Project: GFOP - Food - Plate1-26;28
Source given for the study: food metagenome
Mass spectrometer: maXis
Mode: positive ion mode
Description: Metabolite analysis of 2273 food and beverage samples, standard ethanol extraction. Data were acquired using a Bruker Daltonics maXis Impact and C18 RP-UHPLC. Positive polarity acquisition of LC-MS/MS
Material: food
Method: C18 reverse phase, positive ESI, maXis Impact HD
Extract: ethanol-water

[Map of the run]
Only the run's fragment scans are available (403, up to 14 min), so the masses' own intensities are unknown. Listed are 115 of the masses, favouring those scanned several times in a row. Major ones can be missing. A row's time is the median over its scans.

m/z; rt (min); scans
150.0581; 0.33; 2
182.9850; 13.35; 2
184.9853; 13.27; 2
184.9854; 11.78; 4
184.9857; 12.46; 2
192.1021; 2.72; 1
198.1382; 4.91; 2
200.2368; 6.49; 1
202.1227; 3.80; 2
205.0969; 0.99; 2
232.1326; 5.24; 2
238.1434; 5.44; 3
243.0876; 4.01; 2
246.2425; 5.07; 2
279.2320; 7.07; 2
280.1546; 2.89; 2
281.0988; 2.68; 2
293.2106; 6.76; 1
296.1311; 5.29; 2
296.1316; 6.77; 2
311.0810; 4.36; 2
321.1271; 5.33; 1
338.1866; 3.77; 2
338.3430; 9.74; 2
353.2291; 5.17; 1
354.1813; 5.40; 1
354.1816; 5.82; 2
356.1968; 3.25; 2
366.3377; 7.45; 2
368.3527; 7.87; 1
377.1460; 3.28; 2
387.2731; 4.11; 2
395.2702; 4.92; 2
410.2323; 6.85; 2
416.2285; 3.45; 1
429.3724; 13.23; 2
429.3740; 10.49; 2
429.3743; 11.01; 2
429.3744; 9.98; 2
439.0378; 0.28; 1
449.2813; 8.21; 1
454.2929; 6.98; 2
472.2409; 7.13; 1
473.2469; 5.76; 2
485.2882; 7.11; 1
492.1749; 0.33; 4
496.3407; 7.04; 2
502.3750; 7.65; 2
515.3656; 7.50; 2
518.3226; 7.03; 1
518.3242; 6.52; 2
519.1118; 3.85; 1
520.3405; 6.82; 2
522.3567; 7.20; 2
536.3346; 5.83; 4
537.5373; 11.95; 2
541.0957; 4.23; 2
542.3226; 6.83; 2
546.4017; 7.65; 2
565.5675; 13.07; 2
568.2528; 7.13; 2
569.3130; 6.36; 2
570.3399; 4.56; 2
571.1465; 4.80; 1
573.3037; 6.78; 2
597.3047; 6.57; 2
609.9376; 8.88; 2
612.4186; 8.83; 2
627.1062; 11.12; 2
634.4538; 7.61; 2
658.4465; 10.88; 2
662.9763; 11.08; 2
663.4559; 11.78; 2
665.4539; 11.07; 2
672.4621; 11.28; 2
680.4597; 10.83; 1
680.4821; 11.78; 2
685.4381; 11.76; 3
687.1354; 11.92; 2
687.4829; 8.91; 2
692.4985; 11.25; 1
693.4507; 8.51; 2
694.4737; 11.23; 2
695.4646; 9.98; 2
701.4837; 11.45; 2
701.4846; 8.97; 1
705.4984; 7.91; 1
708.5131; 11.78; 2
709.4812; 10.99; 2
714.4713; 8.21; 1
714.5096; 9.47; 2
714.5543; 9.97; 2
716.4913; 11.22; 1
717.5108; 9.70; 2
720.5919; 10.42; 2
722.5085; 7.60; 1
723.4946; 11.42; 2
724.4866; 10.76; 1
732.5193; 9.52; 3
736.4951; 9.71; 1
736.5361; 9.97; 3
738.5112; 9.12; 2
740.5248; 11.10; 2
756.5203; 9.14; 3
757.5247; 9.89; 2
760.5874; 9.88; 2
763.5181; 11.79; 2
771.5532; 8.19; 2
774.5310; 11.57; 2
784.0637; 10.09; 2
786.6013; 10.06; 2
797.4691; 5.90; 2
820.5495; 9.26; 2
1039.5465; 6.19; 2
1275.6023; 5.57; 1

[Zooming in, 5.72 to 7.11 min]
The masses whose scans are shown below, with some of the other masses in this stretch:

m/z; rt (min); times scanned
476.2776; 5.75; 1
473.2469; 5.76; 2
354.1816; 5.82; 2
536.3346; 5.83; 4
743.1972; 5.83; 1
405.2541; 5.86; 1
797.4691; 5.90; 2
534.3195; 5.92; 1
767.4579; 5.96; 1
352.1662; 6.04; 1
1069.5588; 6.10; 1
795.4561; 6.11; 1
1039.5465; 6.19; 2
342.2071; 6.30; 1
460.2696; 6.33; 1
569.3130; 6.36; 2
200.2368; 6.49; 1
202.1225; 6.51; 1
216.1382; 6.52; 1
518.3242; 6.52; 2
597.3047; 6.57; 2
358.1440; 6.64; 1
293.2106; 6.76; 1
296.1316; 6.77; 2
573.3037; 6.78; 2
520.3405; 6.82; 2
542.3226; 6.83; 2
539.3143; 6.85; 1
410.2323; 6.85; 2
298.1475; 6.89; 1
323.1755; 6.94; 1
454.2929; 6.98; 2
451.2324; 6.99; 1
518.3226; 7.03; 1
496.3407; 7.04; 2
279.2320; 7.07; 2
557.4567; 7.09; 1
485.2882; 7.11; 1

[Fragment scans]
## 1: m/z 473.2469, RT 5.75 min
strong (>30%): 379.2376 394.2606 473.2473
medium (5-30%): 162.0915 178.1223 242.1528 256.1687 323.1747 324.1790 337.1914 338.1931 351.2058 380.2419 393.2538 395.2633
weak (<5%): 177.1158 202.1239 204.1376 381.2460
Tentative formulas, best first: C26H37N2O4S+, score 0.22.

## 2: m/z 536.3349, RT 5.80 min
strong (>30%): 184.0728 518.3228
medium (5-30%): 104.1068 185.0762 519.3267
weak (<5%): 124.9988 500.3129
C26H51NO8P+; most likely C26H50NO8P as [M+H]+. No structure assigned.
Assigned peaks: 518.3228 C26H49NO7P+ loss of H2O; 500.3129 C26H47NO6P+ loss of 2 H2O; 184.0728 C5H15NO4P+; 124.9988 C2H6O4P+; 104.1068 C5H14NO+

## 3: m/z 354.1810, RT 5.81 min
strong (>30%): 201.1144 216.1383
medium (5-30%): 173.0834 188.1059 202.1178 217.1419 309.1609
Tentative formulas, best first: C20H24N3O3+, score 0.85. Top candidate: [M+H]+ of C20H23N3O3. Under C20H24N3O3+: assigned product ions: 309.1609 C19H21N2O2+, 216.1383 C14H18NO+, 188.1059 C12H14NO+.

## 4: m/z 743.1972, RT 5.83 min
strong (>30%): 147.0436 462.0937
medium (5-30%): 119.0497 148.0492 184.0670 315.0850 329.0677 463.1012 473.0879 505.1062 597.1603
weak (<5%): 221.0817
Ion formula probably C39H35O15+.
Assigned peaks: 597.1603 C30H29O13+ loss of C9H6O2; 473.0879 C26H17O9+; 463.1012 C25H19O9+; 462.0937 C25H18O9+•; 315.0850 C17H15O6+; 221.0817 C12H13O4+; 147.0436 C9H7O2+; 119.0497 C8H7O+

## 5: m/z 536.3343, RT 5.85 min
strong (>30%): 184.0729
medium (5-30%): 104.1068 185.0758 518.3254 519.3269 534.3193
C26H51NO8P+; most likely C26H50NO8P as [M+H]+. No structure assigned. Likely class: Glycerophospholipids.
Assigned peaks: 518.3254 C26H49NO7P+ loss of H2O; 184.0729 C5H15NO4P+; 104.1068 C5H14NO+

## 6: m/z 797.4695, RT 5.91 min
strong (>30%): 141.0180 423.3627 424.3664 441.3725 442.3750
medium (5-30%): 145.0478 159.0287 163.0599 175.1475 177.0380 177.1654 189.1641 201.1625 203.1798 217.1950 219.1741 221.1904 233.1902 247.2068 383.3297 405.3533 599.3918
Tentatively Soyasaponin III, CC1(C)CC(O)C2(C)CCC3(C)C(=CCC4C5(C)CCC(OC6OC(C(=O)O)C(O)C(O)C6OC6OC(CO)C(O)C(O)C6O)C(C)(CO)C5CCC43C)C2C1 or a related isomer (C42H68O14, [M+H]+).
Assigned peaks: 599.3918 C36H55O7+ loss of C6H14O7; 441.3725 C30H49O2+; 423.3627 C30H47O+; 405.3533 C30H45+; 383.3297 C27H43O+; 247.2068 C17H27O+; 233.1902 C16H25O+; 221.1904 C15H25O+; 219.1741 C15H23O+; 217.1950 C16H25+; 203.1798 C15H23+; 201.1625 C15H21+; 189.1641 C14H21+; 175.1475 C13H19+; 163.0599 C6H11O5+; 159.0287 C6H7O5+; 141.0180 C6H5O4+

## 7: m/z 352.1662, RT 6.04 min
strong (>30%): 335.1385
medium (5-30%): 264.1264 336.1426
Ion formula probably C20H22N3O3+.
Assigned peaks: 335.1385 C20H19N2O3+ loss of NH3; 264.1264 C17H16N2O+•

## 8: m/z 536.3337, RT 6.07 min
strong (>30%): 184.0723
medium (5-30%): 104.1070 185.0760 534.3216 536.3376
Probably PC 18:1, C26H50NO8P, as [M+H]+.
Assigned peaks: 536.3376 C26H51NO8P+ precursor; 184.0723 C5H15NO4P+; 104.1070 C5H14NO+

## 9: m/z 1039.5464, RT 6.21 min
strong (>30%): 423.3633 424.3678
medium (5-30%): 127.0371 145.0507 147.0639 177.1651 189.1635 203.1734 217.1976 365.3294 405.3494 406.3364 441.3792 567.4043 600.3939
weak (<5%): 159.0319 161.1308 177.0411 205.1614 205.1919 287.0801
Tentatively 3-Rha(1-2)Ara(1-2)GluA-22-DDMP Soyasaponenol B (NMR), CC1=C(O)C(=O)CC(OC2CC(C)(C)CC3C4=CCC5C6(C)CCC(OC7OC(C(=O)O)C(O)C(O)C7OC7OCC(O)C(O)C7OC7OC(C)C(O)C(O)C7O)C(C)(CO)C6CCC5(C)C4(C)CCC23C)O1 or a related isomer (C53H82O20, [M+H]+). Likely class: Organooxygen compounds. Another ion of the same compound would help confirm this.
Assigned peaks: 423.3633 C30H47O+; 405.3494 C30H45+; 189.1635 C14H21+

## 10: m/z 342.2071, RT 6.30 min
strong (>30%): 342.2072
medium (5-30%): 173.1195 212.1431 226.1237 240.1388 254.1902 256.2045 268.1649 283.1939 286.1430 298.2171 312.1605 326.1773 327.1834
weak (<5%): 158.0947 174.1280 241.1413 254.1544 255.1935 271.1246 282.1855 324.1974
The ion is C21H28NO3+.
Assigned peaks: 342.2072 C21H28NO3+ precursor; 327.1834 C20H25NO3+•; 324.1974 C21H26NO2+ loss of H2O; 312.1605 C19H22NO3+ loss of C2H6; 298.2171 C20H28NO+ loss of CO2; 286.1430 C17H20NO3+ loss of C4H8; 283.1939 C19H25NO+•; 282.1855 C19H24NO+ loss of C2H4O2; 256.2045 C18H26N+ loss of C3H2O3; 254.1902 C18H24N+ loss of C3H4O3; 254.1544 C17H20NO+ loss of C4H8O2; 240.1388 C16H18NO+ loss of C5H10O2; 226.1237 C15H16NO+ loss of C6H12O2; 212.1431 C15H18N+ loss of C6H10O3; 174.1280 C12H16N+ loss of C9H12O3; 173.1195 C12H15N+•

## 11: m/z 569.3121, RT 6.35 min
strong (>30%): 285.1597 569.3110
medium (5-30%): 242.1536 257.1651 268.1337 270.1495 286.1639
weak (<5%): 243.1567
Ion formula probably C34H41N4O4+.
Assigned peaks: 569.3110 C34H41N4O4+ precursor; 285.1597 C17H21N2O2+; 270.1495 C17H20NO2+; 268.1337 C17H18NO2+; 257.1651 C16H21N2O+; 242.1536 C16H20NO+

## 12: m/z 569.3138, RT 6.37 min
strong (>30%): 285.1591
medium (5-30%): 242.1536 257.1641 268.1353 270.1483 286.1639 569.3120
Ion formula probably C34H41N4O4+.
Assigned peaks: 569.3120 C34H41N4O4+ precursor; 285.1591 C17H21N2O2+; 270.1483 C17H20NO2+; 257.1641 C16H21N2O+; 242.1536 C16H20NO+

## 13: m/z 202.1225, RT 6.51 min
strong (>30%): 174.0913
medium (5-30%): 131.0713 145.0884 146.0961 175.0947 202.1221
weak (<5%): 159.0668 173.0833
The ion is C13H16NO+.
Assigned peaks: 202.1221 C13H16NO+ precursor; 174.0913 C11H12NO+ loss of C2H4; 146.0961 C10H12N+ loss of C3H4O; 145.0884 C10H11N+•

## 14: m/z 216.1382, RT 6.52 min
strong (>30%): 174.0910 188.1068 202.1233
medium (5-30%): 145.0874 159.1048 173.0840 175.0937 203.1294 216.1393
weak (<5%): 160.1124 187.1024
Ion formula probably C14H18NO+.
Assigned peaks: 216.1393 C14H18NO+ precursor; 202.1233 C13H16NO+ loss of CH2; 188.1068 C12H14NO+ loss of C2H4; 174.0910 C11H12NO+ loss of C3H6; 160.1124 C11H14N+ loss of C3H4O

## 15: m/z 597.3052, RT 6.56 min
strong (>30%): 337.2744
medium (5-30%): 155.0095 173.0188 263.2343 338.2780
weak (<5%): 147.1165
A weak lead: LPI 18:2, C27H49O12P, [M+H]+.
Assigned peaks: 337.2744 C21H37O3+; 155.0095 C3H8O5P+; 147.1165 C11H15+

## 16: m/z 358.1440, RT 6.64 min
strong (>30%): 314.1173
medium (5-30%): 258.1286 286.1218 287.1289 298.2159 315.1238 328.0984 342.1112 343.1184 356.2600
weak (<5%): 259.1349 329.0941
Ion formula probably C23H20NO3+.
Assigned peaks: 343.1184 C22H17NO3+•; 342.1112 C22H16NO3+ loss of CH4; 328.0984 C21H14NO3+ loss of C2H6; 315.1238 C21H17NO2+•; 314.1173 C21H16NO2+ loss of C2H4O; 287.1289 C20H17NO+•; 286.1218 C20H16NO+ loss of C3H4O2; 258.1286 C19H16N+ loss of C4H4O3

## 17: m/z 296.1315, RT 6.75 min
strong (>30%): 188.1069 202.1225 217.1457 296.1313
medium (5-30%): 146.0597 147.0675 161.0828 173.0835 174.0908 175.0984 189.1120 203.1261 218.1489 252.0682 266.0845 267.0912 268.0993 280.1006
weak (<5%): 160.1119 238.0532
Neutral losses: C2H4 to 268.0993. Tentative formulas, best first: C15H22NO3S+, score 0.64. Top candidate: [M+H]+ of C15H21NO3S. Under C15H22NO3S+: assigned ions: 280.1006 C14H18NO3S+, 268.0993 C13H18NO3S+, 266.0845 C13H16NO3S+, 252.0682 C12H14NO3S+, 238.0532 C11H12NO3S+, 202.1225 C13H16NO+, 188.1069 C12H14NO+, 174.0908 C11H12NO+, 160.1119 C11H14N+, 146.0597 C9H8NO+.

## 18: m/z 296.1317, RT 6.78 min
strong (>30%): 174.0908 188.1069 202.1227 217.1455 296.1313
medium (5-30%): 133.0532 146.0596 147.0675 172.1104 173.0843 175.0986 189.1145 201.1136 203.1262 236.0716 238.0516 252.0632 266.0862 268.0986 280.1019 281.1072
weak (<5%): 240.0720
Tentative formulas, best first: C15H22NO3S+, score 0.80. Top candidate: [M+H]+ of C15H21NO3S. Under C15H22NO3S+: fragments: 268.0986 C13H18NO3S+, 202.1227 C13H16NO+, 188.1069 C12H14NO+, 174.0908 C11H12NO+, 146.0596 C9H8NO+.

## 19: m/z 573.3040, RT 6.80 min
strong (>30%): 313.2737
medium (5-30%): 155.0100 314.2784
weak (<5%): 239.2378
Probably LPI 16:0, C25H49O12P, as [M+H]+.
Assigned peaks: 313.2737 C19H37O3+; 239.2378 C16H31O+; 155.0100 C3H8O5P+

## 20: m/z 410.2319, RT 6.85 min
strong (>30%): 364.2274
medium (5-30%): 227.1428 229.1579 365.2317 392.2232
C25H32NO4+; most likely C25H31NO4 as [M+H]+. No structure assigned.
Assigned peaks: 392.2232 C25H30NO3+ loss of H2O; 364.2274 C24H30NO2+ loss of CH2O2; 229.1579 C16H21O+ loss of C9H11NO3; 227.1428 C16H19O+ loss of C9H13NO3

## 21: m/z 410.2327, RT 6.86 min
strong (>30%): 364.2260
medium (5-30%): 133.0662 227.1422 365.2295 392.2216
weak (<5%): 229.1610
C25H32NO4+; most likely C25H31NO4 as [M+H]+. No structure assigned.
Assigned peaks: 392.2216 C25H30NO3+ loss of H2O; 364.2260 C24H30NO2+ loss of CH2O2; 227.1422 C16H19O+ loss of C9H13NO3

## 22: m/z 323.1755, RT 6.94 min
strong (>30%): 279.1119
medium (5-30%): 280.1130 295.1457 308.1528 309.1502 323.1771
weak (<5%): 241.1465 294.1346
The ion is C20H23N2O2+.
Possible structures for C20H22N2O2 [M+H]+ (probability): 7-(diethylamino)-3-[4-(methylamino)phenyl]chromen-2-one, CCN(CC)c1ccc2cc(-c3ccc(NC)cc3)c(=O)oc2c1 0.07; 3-(4-aminophenyl)-7-(diethylamino)-4-methylchromen-2-one, CCN(CC)c1ccc2c(C)c(-c3ccc(N)cc3)c(=O)oc2c1 0.06; something else 0.87
Assigned peaks: 323.1771 C20H23N2O2+ precursor; 308.1528 C19H20N2O2+•; 295.1457 C18H19N2O2+ loss of C2H4; 279.1119 C17H15N2O2+ loss of C3H8

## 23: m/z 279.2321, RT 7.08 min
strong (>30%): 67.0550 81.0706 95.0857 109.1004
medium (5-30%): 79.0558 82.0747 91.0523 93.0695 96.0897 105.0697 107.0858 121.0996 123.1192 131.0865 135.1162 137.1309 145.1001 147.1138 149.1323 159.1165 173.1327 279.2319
Probably FA 18:3, C18H30O2, as [M+H]+.
Assigned peaks: 279.2319 C18H31O2+ precursor; 149.1323 C11H17+ loss of C7H14O2; 145.1001 C11H13+; 135.1162 C10H15+ loss of C8H16O2; 131.0865 C10H11+; 109.1004 C8H13+ loss of C10H18O2; 107.0858 C8H11+ loss of C10H20O2; 105.0697 C8H9+ loss of C10H22O2; 95.0857 C7H11+ loss of C11H20O2; 93.0695 C7H9+ loss of C11H22O2; 81.0706 C6H9+ loss of C12H22O2; 67.0550 C5H7+

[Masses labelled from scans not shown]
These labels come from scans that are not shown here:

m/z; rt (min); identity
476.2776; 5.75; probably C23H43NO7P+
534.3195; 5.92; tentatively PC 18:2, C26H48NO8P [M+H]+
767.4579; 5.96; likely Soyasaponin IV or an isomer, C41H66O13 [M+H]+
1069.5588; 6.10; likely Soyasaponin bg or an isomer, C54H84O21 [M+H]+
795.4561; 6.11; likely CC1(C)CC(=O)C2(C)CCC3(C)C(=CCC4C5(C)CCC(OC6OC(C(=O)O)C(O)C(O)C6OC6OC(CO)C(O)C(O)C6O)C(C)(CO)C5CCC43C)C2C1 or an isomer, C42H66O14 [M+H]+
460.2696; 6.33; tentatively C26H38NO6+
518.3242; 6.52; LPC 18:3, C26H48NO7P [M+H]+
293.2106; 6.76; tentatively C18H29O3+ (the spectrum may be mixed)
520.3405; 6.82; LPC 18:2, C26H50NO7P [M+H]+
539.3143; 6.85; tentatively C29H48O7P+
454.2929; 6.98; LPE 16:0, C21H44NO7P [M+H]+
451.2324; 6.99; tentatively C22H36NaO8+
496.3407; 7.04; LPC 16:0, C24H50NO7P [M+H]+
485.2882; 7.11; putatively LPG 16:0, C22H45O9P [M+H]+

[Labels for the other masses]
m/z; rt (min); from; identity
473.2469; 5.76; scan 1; no label
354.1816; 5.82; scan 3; no label
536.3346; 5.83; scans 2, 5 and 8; likely PC 18:1, C26H50NO8P [M+H]+
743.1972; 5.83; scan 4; tentatively C39H35O15+
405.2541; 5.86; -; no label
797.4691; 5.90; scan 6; tentatively Soyasaponin III or an isomer, C42H68O14 [M+H]+
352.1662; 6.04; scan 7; tentatively C20H22N3O3+
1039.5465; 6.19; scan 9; tentatively 3-Rha(1-2)Ara(1-2)GluA-22-DDMP Soyasaponenol B (NMR) or an isomer, C53H82O20 [M+H]+
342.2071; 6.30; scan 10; C21H28NO3+
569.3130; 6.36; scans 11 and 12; tentatively C34H41N4O4+
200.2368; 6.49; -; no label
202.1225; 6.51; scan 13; C13H16NO+
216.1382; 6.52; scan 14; tentatively C14H18NO+
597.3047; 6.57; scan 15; tentatively LPI 18:2, C27H49O12P [M+H]+
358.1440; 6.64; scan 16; tentatively C23H20NO3+
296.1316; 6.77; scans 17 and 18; no label
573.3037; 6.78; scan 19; likely LPI 16:0, C25H49O12P [M+H]+
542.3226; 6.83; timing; probably [M+Na]+ of the molecule that gives 520.3405 (LPC 18:2)
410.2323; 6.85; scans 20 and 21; probably C25H31NO4 [M+H]+
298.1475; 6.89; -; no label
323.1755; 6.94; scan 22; C20H23N2O2+
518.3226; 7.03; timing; probably [M+Na]+ of the molecule that gives 496.3407 (LPC 16:0)
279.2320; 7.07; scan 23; likely FA 18:3, C18H30O2 [M+H]+
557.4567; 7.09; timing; probably [2M+H]+ of the molecule that gives 279.2320 (likely FA 18:3)

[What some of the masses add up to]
- At 6.82 min, 2 masses probably come from one molecule, LPC 18:2 (C26H50NO7P): 520.3405 [M+H]+ and 542.3226 [M+Na]+.
- At 7.04 min, 2 masses probably come from one molecule, LPC 16:0 (C24H50NO7P): 496.3407 [M+H]+ and 518.3226 [M+Na]+.
- At 7.07 min, 2 masses probably come from one molecule, likely FA 18:3 (C18H30O2): 279.2320 [M+H]+ and 557.4567 [2M+H]+.